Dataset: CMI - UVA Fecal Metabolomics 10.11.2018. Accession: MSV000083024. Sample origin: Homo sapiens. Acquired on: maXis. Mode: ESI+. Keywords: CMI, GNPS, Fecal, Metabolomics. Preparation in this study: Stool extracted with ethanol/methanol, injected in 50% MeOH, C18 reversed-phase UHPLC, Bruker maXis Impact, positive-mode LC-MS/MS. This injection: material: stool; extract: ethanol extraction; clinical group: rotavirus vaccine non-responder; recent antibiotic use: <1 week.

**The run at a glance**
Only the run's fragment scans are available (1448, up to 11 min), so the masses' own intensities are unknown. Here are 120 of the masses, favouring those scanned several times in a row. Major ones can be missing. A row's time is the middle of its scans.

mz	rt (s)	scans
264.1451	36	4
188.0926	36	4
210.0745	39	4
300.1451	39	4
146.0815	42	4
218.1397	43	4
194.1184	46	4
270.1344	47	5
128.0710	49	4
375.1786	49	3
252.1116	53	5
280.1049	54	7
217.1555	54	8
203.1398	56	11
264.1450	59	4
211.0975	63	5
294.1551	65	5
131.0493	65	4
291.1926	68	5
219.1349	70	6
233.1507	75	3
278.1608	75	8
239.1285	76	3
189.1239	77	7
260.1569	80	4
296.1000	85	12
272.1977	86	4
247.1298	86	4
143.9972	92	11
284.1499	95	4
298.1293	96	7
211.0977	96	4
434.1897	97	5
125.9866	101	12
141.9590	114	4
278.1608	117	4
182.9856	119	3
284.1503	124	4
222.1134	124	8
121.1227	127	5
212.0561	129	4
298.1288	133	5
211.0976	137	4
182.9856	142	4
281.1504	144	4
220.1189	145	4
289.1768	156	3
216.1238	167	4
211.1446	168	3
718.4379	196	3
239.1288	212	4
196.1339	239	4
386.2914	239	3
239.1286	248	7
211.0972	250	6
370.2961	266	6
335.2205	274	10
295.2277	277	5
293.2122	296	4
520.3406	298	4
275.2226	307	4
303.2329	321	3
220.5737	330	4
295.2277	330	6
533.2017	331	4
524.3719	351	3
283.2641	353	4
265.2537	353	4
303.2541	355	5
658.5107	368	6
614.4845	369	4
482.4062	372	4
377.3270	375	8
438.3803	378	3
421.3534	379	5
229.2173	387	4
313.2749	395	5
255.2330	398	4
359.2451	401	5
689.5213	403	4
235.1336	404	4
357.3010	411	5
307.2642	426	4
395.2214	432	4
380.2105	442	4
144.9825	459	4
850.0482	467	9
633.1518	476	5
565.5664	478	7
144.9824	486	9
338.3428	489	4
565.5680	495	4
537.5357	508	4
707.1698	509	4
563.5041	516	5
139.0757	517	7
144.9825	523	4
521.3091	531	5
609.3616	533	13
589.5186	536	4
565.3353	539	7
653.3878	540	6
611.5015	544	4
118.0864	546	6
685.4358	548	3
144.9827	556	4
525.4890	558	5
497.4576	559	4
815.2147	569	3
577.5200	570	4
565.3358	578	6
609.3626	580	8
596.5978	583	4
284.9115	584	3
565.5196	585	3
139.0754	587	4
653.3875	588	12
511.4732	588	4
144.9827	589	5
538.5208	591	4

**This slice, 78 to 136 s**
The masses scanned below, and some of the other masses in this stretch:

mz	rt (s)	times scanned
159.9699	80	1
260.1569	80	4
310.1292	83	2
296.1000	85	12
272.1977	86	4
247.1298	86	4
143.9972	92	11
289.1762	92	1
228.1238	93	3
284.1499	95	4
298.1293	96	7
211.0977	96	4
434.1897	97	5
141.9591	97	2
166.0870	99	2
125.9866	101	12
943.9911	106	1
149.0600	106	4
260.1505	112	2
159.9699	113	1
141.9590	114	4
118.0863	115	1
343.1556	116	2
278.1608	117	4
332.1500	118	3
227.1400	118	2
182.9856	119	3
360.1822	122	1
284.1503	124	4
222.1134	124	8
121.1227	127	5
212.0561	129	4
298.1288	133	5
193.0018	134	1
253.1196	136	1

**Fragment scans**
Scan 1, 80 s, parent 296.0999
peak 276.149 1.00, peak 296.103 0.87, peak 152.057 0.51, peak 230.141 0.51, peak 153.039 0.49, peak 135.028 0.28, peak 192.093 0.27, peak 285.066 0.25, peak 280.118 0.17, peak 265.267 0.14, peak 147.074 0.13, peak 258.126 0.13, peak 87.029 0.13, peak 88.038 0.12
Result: No formula scored well. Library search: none.

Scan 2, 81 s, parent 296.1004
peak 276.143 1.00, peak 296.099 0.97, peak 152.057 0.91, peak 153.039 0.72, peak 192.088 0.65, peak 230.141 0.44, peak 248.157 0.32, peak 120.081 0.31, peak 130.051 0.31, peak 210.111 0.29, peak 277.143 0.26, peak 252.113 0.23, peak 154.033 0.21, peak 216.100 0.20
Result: Tentative composition C11H14N5O5+. This scan alone may not settle the call.

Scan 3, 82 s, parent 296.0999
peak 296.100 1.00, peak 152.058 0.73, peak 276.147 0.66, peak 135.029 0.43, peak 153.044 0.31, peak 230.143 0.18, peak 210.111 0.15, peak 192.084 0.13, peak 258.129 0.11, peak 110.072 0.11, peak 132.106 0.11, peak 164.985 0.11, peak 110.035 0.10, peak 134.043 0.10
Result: Likely formula C11H13N5O5 ([M+H]+, ion C11H14N5O5+).
Fragment ions: m/z 296.100 C11H14N5O5+ precursor; m/z 210.111 C9H14N4O2+•; m/z 152.058 C7H8N2O2+•; m/z 135.029 C4H7O5+; m/z 110.072 C5H8N3+; m/z 110.035 C4H4N3O+
Candidates for C11H13N5O5 [M+H]+, with the chance of each: Nc1nc2c(ncn2C2OC3(CO)COC2C3O)c(=O)[nH]1, p=35%; Nc1nc2c(ncn2C2OC(CC=O)C(O)C2O)c(=O)[nH]1, p=6%; C=C(O)C1OC(n2cnc3c(=O)[nH]c(N)nc32)C(O)C1O, p=5%; none of these, p=54%

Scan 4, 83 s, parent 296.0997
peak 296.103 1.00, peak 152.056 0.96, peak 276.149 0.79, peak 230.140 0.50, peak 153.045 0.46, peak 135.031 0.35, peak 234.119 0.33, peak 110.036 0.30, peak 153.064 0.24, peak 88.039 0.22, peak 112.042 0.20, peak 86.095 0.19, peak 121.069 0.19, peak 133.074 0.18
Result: Small ions: 88.039 C3H6NO2+. No formula scored well. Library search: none.

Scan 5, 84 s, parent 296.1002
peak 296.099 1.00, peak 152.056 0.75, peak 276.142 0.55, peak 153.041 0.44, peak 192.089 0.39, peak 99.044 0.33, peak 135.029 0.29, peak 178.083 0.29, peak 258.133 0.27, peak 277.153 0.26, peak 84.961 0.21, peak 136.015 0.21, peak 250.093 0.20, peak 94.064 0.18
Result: Tentative composition C11H14N5O5+.

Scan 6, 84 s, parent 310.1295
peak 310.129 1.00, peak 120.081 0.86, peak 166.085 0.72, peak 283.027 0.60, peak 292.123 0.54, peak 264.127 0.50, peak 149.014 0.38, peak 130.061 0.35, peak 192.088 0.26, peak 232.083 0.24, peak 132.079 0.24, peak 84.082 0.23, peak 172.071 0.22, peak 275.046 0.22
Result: Tentative composition C15H20NO6+.

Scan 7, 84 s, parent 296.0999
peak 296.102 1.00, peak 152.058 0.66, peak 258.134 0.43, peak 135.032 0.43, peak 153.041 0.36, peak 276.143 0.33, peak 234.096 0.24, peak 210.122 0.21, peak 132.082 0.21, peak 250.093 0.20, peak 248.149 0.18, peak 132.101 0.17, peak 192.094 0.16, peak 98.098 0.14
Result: Mass differences fit CH2O2 to 250.093. No formula scored well. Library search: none.

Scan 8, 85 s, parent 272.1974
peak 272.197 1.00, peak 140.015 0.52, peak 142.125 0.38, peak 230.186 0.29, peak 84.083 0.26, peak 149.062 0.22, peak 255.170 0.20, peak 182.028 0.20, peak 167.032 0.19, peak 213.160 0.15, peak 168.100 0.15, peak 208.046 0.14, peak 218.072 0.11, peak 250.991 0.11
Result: Mass differences fit NH3 to 255.170, C2H2O to 230.186. No formula scored well. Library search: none.

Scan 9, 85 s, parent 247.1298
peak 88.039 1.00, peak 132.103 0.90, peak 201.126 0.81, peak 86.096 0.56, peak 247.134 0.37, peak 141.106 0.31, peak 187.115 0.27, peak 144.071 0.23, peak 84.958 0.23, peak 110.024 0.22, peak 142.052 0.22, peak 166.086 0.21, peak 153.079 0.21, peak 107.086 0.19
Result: Ion formula C10H19N2O5+; adduct and structure open.

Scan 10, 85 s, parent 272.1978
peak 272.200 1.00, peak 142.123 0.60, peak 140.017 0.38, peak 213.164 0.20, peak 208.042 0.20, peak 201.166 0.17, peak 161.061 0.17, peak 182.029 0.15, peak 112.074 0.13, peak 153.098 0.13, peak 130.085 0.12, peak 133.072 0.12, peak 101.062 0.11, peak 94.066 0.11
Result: Small ions: 142.123 C8H16NO+, 94.066 C6H8N+. No formula scored well. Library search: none.

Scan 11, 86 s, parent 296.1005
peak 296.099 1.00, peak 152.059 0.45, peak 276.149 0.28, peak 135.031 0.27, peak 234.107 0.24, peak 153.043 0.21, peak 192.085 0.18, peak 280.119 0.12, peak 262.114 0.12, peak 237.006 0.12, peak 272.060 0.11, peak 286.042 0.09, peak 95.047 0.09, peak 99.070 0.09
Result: Tentative composition C11H14N5O5+. This scan alone may not settle the call.

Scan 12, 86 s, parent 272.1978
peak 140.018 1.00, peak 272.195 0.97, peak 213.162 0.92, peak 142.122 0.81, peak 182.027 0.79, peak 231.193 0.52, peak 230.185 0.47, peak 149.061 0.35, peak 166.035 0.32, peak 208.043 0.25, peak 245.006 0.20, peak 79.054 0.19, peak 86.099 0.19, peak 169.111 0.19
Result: Small ions: 79.054 C6H7+. No formula scored well. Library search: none.

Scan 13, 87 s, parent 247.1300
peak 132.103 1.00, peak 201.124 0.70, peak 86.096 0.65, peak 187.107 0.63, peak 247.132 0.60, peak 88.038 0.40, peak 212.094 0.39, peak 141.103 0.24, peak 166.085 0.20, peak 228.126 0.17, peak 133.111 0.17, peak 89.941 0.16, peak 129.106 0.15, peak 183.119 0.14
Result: Mass differences fit CH2O2 to 201.124. Small ions: 141.103 C7H13N2O+, 132.103 C6H14NO2+, 86.096 C5H12N+. Often a marker: 86.096 (leucine or isoleucine immonium); isomers are possible. Formula candidates: C10H19N2O5+ 0.33. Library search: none.

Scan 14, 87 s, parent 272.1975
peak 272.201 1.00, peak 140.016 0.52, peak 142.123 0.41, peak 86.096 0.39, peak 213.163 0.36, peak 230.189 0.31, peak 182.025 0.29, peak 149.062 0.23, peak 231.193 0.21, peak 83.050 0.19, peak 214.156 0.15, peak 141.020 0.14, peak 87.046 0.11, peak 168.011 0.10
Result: Small ions: 142.123 C8H16NO+, 86.096 C5H12N+. Often a marker: 86.096 (leucine or isoleucine immonium); isomers are possible. No formula scored well. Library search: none.

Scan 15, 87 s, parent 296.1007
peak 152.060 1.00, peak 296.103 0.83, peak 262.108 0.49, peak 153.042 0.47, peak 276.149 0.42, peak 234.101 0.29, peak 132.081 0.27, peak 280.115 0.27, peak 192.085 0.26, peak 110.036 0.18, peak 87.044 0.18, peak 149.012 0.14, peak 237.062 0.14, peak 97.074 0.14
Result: Small ions: 132.081 C9H10N+, 87.044 C4H7O2+. No formula scored well. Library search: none.

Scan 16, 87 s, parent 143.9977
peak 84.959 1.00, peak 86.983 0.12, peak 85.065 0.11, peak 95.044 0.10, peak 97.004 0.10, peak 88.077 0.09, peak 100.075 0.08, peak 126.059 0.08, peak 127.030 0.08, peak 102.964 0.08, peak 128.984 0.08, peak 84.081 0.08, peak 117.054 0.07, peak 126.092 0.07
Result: No formula scored well. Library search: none.

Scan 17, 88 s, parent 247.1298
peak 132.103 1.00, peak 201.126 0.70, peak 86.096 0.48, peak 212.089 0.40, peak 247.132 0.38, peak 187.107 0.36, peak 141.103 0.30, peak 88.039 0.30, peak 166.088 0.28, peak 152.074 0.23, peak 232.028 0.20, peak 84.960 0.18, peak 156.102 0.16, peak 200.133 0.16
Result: Ion formula C10H19N2O5+; adduct and structure open. This scan alone may not settle the call.

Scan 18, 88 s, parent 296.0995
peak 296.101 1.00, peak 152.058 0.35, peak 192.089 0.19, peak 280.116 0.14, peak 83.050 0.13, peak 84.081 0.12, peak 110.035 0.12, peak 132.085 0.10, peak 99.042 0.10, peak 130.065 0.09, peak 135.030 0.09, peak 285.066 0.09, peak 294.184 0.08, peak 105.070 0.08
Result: Small ions: 130.065 C9H8N+, 110.035 C4H4N3O+, 105.070 C8H9+, 84.081 C5H10N+, 83.050 C5H7O+. Often a marker: 130.065 (indole methylene), 84.081 (lysine or pipecolate immonium); isomers are possible. No formula scored well. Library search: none.

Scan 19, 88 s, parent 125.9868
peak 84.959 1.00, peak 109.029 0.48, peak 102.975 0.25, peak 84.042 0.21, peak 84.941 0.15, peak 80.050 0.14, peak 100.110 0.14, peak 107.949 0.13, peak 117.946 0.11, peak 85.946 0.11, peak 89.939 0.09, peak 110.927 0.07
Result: Reads as inorganic or metal-containing ion.

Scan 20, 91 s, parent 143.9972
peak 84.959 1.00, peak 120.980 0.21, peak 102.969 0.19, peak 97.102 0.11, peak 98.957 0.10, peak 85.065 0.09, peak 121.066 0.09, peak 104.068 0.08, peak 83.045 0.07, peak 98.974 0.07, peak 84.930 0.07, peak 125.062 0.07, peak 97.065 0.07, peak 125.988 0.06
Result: Reads as inorganic or metal-containing ion.

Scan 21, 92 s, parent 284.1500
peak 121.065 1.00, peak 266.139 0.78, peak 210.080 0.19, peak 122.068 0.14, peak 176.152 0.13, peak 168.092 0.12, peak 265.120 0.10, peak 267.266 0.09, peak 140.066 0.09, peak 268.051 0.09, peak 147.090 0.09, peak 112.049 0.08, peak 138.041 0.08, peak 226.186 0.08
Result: Ion formula C14H22NO5+; adduct and structure open.
Fragment ions: m/z 266.139 C14H20NO4+ loss of H2O; m/z 138.041 C3H8NO5+; m/z 121.065 C8H9O+

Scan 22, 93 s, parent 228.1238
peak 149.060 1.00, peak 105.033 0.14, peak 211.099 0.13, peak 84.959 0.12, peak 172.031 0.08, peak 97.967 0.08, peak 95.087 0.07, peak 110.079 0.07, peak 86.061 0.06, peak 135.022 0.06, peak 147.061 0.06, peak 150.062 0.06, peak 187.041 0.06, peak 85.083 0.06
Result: Ion formula C11H18NO4+; adduct and structure open.
Fragment ions: m/z 149.060 C9H9O2+; m/z 105.033 C7H5O+
Candidates for C11H14O4 [M+NH4]+, with the chance of each: 2-(2-Hydroxyethoxy)ethyl benzoate, O=C(OCCOCCO)c1ccccc1, p=39%; none of these, p=61%

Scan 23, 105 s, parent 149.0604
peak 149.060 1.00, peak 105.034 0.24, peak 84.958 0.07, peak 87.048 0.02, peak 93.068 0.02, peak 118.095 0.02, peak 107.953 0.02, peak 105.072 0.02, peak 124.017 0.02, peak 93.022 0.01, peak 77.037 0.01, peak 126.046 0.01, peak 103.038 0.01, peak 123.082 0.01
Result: Likely formula C9H8O2 ([M+H]+, ion C9H9O2+).
Fragment ions: m/z 149.060 C9H9O2+ precursor; m/z 105.034 C7H5O+ loss of C2H4O
Candidates for C9H8O2 [M+H]+, with the chance of each: Cinnamic acid, O=C(O)C=Cc1ccccc1, p=33%; Vinyl benzoate, C=COC(=O)c1ccccc1, p=9%; none of these, p=58%

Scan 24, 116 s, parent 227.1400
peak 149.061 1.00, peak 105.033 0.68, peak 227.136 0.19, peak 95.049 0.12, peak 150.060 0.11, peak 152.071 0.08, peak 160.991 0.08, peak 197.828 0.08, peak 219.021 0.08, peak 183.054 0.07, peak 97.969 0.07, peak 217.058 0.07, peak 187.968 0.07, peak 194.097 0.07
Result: Tentative composition C11H19N2O3+.
Fragment ions: m/z 152.071 C8H10NO2+ loss of C3H9NO; m/z 149.061 C9H9O2+; m/z 105.033 C7H5O+; m/z 95.049 C6H7O+

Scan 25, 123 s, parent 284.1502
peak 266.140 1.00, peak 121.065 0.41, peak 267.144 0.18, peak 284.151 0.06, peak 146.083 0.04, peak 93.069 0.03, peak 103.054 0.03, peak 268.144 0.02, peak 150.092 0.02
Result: Likely formula C14H21NO5 ([M+H]+, ion C14H22NO5+).
Fragment ions: m/z 284.151 C14H22NO5+ precursor; m/z 266.140 C14H20NO4+ loss of H2O; m/z 121.065 C8H9O+

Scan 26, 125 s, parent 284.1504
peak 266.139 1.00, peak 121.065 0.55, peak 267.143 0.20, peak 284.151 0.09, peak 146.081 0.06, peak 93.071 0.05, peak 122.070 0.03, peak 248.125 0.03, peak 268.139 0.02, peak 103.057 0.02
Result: Likely formula C14H21NO5 ([M+H]+, ion C14H22NO5+).
Fragment ions: m/z 284.151 C14H22NO5+ precursor; m/z 266.139 C14H20NO4+ loss of H2O; m/z 146.081 C6H12NO3+; m/z 121.065 C8H9O+; m/z 93.071 C7H9+

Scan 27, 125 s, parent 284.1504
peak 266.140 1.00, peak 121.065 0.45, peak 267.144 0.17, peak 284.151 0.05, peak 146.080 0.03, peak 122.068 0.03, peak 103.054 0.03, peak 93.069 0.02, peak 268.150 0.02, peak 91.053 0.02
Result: Likely formula C14H21NO5 ([M+H]+, ion C14H22NO5+).
Fragment ions: m/z 284.151 C14H22NO5+ precursor; m/z 266.140 C14H20NO4+ loss of H2O; m/z 121.065 C8H9O+

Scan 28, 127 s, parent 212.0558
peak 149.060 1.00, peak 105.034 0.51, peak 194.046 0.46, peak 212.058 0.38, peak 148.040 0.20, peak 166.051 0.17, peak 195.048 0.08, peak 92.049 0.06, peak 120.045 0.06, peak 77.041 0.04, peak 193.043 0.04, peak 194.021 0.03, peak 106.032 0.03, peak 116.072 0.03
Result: Tentative composition C9H10NO5+. This scan alone may not settle the call.

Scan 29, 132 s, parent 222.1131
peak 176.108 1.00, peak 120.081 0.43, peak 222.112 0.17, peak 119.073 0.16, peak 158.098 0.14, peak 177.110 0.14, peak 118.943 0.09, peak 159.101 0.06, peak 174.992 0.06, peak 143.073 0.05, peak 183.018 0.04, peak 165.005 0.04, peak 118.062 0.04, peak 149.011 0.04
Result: Likely formula C12H15NO3 ([M+H]+, ion C12H16NO3+). Class: Carboxylic acids and derivatives.
Fragment ions: m/z 222.112 C12H16NO3+ precursor; m/z 176.108 C11H14NO+ loss of CH2O2; m/z 120.081 C8H10N+; m/z 119.073 C8H9N+•
Candidates for C12H15NO3 [M+H]+, with the chance of each: 2-(2-oxopropylamino)-3-phenylpropanoic acid, CC(=O)CNC(Cc1ccccc1)C(=O)O, p=17%; none of these, p=83%

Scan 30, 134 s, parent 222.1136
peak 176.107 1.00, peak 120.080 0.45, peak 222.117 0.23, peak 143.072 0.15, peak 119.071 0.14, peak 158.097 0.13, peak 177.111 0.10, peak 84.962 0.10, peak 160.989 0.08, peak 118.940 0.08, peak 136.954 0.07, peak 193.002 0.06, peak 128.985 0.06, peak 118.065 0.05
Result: Likely formula C12H15NO3 ([M+H]+, ion C12H16NO3+).
Fragment ions: m/z 176.107 C11H14NO+ loss of CH2O2; m/z 158.097 C11H12N+ loss of CH2O2 + H2O; m/z 143.072 C10H9N+•; m/z 120.080 C8H10N+; m/z 119.071 C5H11O3+; m/z 118.065 C8H8N+
Candidates for C12H15NO3 [M+H]+, with the chance of each: 2-(2-oxopropylamino)-3-phenylpropanoic acid, CC(=O)CNC(Cc1ccccc1)C(=O)O, p=17%; none of these, p=83%

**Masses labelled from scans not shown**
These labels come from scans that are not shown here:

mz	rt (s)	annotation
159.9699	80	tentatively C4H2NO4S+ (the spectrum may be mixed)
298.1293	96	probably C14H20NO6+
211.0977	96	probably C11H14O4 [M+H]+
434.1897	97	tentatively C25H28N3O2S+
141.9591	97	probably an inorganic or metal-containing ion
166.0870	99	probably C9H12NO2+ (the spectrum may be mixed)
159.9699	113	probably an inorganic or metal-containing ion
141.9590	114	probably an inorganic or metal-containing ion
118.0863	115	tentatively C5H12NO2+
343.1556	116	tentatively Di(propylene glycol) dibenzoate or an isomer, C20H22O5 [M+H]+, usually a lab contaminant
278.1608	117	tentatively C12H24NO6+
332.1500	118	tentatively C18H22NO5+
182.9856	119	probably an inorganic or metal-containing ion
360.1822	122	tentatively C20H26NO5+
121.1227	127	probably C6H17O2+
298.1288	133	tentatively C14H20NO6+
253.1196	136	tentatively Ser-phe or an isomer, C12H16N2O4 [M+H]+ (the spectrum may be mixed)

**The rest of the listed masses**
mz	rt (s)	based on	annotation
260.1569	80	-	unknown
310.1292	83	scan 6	tentatively C15H20NO6+
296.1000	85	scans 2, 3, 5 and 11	probably C11H13N5O5 [M+H]+
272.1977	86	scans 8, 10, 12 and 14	unknown
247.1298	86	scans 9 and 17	probably C10H19N2O5+
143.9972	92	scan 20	probably an inorganic or metal-containing ion
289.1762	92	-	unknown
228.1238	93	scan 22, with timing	probably [M+NH4]+ of the molecule that gives 211.0977 (C11H14O4)
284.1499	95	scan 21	C14H22NO5+
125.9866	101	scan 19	probably an inorganic or metal-containing ion
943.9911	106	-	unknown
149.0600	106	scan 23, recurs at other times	probably C9H8O2 [M+H]+ (perhaps background, or a peak's tail)
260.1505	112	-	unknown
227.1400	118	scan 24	tentatively C11H19N2O3+
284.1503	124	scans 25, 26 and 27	probably C14H21NO5 [M+H]+
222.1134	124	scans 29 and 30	probably C12H15NO3 [M+H]+
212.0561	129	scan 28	tentatively C9H10NO5+
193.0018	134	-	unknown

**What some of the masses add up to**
- At 96 s, 2 masses probably come from one molecule, C11H14O4: 211.0977 [M+H]+ and 228.1238 [M+NH4]+.